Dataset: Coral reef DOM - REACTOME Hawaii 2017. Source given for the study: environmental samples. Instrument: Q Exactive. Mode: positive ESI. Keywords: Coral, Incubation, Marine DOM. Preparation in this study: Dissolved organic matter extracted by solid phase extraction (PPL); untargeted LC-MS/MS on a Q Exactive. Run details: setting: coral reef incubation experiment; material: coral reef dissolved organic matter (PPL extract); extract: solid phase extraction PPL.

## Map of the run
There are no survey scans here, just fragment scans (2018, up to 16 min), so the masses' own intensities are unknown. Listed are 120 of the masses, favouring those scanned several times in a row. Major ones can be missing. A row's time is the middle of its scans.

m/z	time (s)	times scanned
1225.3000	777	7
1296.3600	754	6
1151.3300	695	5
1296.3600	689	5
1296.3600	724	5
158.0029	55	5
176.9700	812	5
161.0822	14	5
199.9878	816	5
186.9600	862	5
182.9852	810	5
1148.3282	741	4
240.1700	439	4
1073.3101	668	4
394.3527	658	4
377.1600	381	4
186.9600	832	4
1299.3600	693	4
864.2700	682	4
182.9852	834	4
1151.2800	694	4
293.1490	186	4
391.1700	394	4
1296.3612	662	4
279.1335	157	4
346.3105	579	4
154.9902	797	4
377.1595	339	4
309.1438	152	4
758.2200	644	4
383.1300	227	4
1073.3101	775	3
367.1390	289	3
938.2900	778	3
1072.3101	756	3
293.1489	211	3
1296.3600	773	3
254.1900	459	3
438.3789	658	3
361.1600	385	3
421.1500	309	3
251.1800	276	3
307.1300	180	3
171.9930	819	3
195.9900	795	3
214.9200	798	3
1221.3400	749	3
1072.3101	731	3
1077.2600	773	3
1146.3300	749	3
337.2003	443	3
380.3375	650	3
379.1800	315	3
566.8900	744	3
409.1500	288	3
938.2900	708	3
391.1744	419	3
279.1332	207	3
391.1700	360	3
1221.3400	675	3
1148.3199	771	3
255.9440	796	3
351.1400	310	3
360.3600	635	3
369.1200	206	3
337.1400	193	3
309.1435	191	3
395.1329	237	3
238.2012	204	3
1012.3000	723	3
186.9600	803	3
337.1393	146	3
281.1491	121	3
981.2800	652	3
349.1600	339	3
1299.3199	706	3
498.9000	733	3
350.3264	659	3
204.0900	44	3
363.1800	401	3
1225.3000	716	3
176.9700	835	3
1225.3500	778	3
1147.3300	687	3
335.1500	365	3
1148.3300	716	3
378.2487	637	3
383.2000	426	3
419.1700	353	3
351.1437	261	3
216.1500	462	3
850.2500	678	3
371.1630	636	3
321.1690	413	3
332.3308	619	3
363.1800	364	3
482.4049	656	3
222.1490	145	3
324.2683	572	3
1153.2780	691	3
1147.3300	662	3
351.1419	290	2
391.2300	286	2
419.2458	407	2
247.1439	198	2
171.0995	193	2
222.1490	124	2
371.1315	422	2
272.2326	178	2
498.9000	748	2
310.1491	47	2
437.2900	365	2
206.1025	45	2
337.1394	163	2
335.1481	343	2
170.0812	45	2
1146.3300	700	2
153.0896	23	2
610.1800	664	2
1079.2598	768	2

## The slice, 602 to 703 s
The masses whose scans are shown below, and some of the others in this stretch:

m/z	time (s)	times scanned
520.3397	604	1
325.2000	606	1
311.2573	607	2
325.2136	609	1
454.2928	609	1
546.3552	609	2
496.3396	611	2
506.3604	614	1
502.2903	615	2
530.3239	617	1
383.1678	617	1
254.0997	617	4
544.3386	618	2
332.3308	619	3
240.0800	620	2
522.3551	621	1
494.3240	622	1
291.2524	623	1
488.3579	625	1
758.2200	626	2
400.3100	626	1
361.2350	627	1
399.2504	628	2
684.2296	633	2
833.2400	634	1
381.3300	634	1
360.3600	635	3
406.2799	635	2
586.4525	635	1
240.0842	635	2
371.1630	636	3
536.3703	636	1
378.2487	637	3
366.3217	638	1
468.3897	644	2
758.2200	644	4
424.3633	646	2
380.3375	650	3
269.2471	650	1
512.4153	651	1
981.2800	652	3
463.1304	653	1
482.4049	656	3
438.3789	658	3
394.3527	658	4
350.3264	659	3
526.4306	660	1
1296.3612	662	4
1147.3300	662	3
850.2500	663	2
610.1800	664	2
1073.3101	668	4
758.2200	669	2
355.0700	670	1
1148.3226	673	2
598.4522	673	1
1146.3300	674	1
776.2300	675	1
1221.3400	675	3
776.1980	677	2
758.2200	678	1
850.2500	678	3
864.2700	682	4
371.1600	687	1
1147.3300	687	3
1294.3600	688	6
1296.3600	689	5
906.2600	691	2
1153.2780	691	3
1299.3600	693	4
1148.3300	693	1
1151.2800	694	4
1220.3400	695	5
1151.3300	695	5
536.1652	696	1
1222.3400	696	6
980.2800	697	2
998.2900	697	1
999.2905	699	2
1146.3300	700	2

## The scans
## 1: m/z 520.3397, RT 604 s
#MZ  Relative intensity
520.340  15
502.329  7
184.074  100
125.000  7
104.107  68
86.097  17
Assigned product ions: 184.074 C5H15NO4P+, 104.107 C5H14NO+, 86.097 C5H12N+. Lipid: LPC 18:2 (C26H50NO7P, [M+H]+). Double-bond position and branching are not determined.

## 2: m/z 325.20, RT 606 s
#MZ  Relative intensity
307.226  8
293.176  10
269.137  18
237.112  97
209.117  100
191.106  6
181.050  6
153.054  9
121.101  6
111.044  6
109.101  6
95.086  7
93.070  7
Low-mass fragments fit 121.101 C9H13+, 111.044 C6H7O2+, 109.101 C8H13+, 95.086 C7H11+, 93.070 C7H9+. No formula scored well. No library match.

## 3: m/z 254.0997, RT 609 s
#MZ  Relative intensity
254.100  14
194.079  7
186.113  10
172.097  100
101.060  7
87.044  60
Low-mass fragments fit 172.097 C8H14NO3+, 101.060 C5H9O2+, 87.044 C4H7O2+. No formula scored well. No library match.

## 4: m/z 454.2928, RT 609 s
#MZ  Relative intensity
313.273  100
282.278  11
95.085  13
[M+H]+ of LPE 16:0, C21H44NO7P (rule-based lipid annotation). Branching and the place of the chain on the backbone are not determined.

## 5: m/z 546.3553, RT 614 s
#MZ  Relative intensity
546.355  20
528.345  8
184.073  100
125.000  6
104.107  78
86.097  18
Fragments are those of a lysophosphatidylcholine. Mass fits LPC 20:3, C28H52NO7P, as [M+H]+.

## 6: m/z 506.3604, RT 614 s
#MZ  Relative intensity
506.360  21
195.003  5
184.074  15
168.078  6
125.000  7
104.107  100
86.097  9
Low-mass fragments fit 104.107 C5H14NO+, 86.097 C5H12N+. No formula scored well. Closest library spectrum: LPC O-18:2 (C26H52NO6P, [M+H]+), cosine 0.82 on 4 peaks; too weak to name it.

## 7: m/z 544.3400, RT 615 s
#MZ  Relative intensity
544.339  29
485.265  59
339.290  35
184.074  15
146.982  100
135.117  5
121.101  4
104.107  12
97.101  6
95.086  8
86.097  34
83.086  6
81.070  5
Low-mass fragments fit 104.107 C5H14NO+, 97.101 C7H13+, 95.086 C7H11+, 86.097 C5H12N+, 83.086 C6H11+. No formula scored well. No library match.

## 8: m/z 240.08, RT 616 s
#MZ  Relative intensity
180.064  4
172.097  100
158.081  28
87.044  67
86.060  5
Low-mass fragments fit 87.044 C4H7O2+. No formula scored well. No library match.

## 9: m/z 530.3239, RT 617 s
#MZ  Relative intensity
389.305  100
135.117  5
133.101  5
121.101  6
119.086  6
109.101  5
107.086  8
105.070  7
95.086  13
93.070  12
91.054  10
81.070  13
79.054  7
Fragments: 389.305 C25H41O3+, 81.070 C6H9+. Level 3: LPE 22:4 | C27H48NO7P | [M+H]+. Double-bond position and branching are not determined.

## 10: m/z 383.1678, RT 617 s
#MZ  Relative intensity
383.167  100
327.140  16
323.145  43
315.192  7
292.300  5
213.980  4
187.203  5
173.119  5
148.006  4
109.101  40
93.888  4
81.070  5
Low-mass fragments fit 109.101 C8H13+, 81.070 C6H9+. No formula scored well. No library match.

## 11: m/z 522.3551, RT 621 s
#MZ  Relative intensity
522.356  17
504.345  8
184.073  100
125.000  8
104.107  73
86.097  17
Peaks explained: 504.345 C26H51NO6P+, 184.073 C5H15NO4P+, 125.000 C2H6O4P+, 104.107 C5H14NO+, 86.097 C5H12N+. LPC 18:1, C26H52NO7P, [M+H]+; lysophosphatidylcholine by its class-specific fragments.

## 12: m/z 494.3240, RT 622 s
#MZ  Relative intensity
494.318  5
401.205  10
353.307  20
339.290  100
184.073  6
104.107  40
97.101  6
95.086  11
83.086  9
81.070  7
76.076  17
Low-mass fragments fit 104.107 C5H14NO+, 95.086 C7H11+, 83.086 C6H11+, 81.070 C6H9+, 76.076 C3H10NO+. No formula scored well. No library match.

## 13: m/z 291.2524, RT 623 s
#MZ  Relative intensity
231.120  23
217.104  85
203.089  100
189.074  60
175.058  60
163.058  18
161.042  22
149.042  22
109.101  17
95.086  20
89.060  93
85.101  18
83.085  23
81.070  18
Low-mass fragments fit 89.060 C4H9O2+, 85.101 C6H13+, 83.085 C6H11+, 81.070 C6H9+. No formula scored well. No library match.

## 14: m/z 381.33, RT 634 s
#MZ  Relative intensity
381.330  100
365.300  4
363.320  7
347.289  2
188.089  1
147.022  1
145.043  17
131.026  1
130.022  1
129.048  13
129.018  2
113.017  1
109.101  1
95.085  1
Low-mass fragments fit 95.085 C7H11+. No formula scored well. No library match.

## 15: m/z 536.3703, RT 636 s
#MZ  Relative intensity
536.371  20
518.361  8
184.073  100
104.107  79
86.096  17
LPC 19:1, C27H54NO7P, [M+H]+; lysophosphatidylcholine by its class-specific fragments.

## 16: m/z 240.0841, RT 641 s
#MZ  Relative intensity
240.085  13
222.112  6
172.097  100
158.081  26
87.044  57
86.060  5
Low-mass fragments fit 172.097 C8H14NO3+, 158.081 C7H12NO3+, 87.044 C4H7O2+, 86.060 C4H8NO+. No formula scored well. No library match.

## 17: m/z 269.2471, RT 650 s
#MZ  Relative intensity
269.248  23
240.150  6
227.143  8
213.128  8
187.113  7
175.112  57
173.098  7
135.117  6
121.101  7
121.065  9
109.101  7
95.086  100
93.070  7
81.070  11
Low-mass fragments fit 109.101 C8H13+, 95.086 C7H11+, 81.070 C6H9+. No formula scored well. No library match.

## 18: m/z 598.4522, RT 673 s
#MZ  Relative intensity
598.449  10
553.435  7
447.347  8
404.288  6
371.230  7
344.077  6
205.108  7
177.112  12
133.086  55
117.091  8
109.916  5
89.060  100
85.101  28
Low-mass fragments fit 133.086 C6H13O3+, 117.091 C6H13O2+, 89.060 C4H9O2+, 85.101 C6H13+. No formula scored well. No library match.

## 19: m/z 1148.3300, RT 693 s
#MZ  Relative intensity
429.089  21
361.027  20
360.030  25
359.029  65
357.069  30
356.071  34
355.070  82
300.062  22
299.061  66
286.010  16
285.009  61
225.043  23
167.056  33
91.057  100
Reads as siloxane background ion.

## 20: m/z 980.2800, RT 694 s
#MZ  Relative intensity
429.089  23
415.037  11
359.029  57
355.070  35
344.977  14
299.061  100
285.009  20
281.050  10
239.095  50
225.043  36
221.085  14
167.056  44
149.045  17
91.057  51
Reads as siloxane background ion.

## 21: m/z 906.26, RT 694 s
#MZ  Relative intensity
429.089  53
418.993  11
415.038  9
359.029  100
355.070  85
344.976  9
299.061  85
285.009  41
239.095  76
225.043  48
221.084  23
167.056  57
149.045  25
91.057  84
Reads as siloxane background ion.

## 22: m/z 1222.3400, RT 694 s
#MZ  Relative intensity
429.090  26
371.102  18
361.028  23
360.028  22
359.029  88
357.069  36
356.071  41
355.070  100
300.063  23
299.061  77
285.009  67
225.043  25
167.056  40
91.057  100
Reads as siloxane background ion.

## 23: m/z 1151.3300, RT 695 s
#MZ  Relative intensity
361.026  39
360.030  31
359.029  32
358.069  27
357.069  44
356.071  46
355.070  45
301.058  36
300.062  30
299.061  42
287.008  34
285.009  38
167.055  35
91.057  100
No formula scored well. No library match.

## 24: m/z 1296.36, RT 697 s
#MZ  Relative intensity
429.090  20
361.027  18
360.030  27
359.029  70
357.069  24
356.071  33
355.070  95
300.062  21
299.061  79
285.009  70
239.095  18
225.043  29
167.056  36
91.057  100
Reads as siloxane background ion.

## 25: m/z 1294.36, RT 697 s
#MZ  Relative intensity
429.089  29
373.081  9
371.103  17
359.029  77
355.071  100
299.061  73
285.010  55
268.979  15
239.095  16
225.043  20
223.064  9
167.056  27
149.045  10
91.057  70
Reads as siloxane background ion.

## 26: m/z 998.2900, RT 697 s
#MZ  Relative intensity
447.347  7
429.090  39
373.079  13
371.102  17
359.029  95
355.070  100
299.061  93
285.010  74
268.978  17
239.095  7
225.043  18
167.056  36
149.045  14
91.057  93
Reads as siloxane background ion.

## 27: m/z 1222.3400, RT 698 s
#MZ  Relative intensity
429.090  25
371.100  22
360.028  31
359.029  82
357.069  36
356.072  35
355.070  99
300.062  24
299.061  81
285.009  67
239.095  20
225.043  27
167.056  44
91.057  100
Reads as siloxane background ion.

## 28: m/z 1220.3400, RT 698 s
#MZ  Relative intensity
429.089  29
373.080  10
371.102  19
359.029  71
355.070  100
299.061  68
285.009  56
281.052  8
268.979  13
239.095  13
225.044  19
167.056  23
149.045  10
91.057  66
Reads as siloxane background ion.

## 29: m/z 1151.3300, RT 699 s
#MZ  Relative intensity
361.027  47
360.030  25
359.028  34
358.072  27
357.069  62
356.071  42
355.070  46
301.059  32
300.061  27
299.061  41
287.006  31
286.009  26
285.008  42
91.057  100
No formula scored well. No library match.

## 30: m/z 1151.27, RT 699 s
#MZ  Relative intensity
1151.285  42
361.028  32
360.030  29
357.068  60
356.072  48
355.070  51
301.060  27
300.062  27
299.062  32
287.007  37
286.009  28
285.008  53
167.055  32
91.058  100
No formula scored well. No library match.

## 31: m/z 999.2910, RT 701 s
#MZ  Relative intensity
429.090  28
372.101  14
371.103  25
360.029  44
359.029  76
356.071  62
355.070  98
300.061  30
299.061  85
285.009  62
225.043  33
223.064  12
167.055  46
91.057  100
Reads as siloxane background ion.

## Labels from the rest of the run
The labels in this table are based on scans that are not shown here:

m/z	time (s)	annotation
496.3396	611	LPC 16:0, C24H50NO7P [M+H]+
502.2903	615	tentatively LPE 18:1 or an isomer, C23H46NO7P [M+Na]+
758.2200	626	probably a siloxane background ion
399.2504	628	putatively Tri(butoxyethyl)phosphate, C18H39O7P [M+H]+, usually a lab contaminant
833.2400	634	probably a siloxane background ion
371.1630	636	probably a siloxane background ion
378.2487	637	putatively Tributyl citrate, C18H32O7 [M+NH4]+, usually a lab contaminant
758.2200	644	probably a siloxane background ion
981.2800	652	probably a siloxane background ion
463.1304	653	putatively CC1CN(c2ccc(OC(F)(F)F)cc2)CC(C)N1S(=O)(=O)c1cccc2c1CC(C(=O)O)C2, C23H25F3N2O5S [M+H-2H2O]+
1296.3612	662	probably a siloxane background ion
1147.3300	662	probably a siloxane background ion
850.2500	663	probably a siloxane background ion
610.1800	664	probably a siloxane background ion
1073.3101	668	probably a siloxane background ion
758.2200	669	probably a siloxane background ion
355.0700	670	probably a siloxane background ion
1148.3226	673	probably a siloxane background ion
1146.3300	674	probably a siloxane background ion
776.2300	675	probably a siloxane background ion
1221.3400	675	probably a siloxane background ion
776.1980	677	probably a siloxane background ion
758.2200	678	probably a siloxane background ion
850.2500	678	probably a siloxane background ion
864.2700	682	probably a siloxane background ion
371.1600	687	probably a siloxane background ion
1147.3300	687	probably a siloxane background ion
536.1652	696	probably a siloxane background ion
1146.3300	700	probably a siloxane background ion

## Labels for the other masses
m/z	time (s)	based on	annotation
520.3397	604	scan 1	LPC 18:2, C26H50NO7P [M+H]+
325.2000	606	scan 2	unlabelled
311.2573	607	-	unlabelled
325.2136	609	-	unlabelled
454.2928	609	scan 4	LPE 16:0, C21H44NO7P [M+H]+
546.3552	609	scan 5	LPC 20:3, C28H52NO7P [M+H]+
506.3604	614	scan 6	unlabelled
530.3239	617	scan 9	LPE 22:4, C27H48NO7P [M+H]+
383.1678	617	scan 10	unlabelled
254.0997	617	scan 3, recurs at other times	unlabelled (perhaps background, or a peak's tail)
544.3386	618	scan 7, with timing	probably [M+Na]+ of the molecule that gives 522.3551 (LPC 18:1)
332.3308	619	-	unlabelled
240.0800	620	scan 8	unlabelled
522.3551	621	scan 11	LPC 18:1, C26H52NO7P [M+H]+
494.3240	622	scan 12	unlabelled
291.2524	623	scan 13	unlabelled
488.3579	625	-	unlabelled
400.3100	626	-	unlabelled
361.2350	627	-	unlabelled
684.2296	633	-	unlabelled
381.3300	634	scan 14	unlabelled
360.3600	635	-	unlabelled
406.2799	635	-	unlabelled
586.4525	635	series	likely a PEG-type polymer or detergent, one of a series with steps of C2H4O
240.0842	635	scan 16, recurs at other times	unlabelled (perhaps background, or a peak's tail)
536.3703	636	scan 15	LPC 19:1, C27H54NO7P [M+H]+
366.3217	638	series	likely a PEG-type polymer or detergent, one of a series with steps of C2H4O
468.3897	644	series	likely a PEG-type polymer or detergent, one of a series with steps of C2H4O
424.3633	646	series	likely a PEG-type polymer or detergent, one of a series with steps of C2H4O
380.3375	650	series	likely a PEG-type polymer or detergent, one of a series with steps of C2H4O
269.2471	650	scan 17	unlabelled
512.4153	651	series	likely a PEG-type polymer or detergent, one of a series with steps of C2H4O
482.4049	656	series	likely a PEG-type polymer or detergent, one of a series with steps of C2H4O
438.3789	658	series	likely a PEG-type polymer or detergent, one of a series with steps of C2H4O
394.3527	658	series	likely a PEG-type polymer or detergent, one of a series with steps of C2H4O
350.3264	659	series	likely a PEG-type polymer or detergent, one of a series with steps of C2H4O
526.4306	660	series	likely a PEG-type polymer or detergent, one of a series with steps of C2H4O
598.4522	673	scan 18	unlabelled
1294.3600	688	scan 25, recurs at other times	probably a siloxane background ion (perhaps background, or a peak's tail)
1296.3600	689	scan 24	probably a siloxane background ion
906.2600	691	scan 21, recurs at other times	probably a siloxane background ion (perhaps background, or a peak's tail)
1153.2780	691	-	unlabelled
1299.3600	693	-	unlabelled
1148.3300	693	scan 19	probably a siloxane background ion
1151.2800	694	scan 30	unlabelled
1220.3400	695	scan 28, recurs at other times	probably a siloxane background ion (perhaps background, or a peak's tail)
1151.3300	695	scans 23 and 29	unlabelled
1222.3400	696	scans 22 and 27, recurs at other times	probably a siloxane background ion (perhaps background, or a peak's tail)
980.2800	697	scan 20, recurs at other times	probably a siloxane background ion (perhaps background, or a peak's tail)
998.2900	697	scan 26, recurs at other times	probably a siloxane background ion (perhaps background, or a peak's tail)
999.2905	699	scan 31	probably a siloxane background ion

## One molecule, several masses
- At 621 s, 2 masses probably come from one molecule, LPC 18:1 (C26H52NO7P): 522.3551 [M+H]+ and 544.3386 [M+Na]+.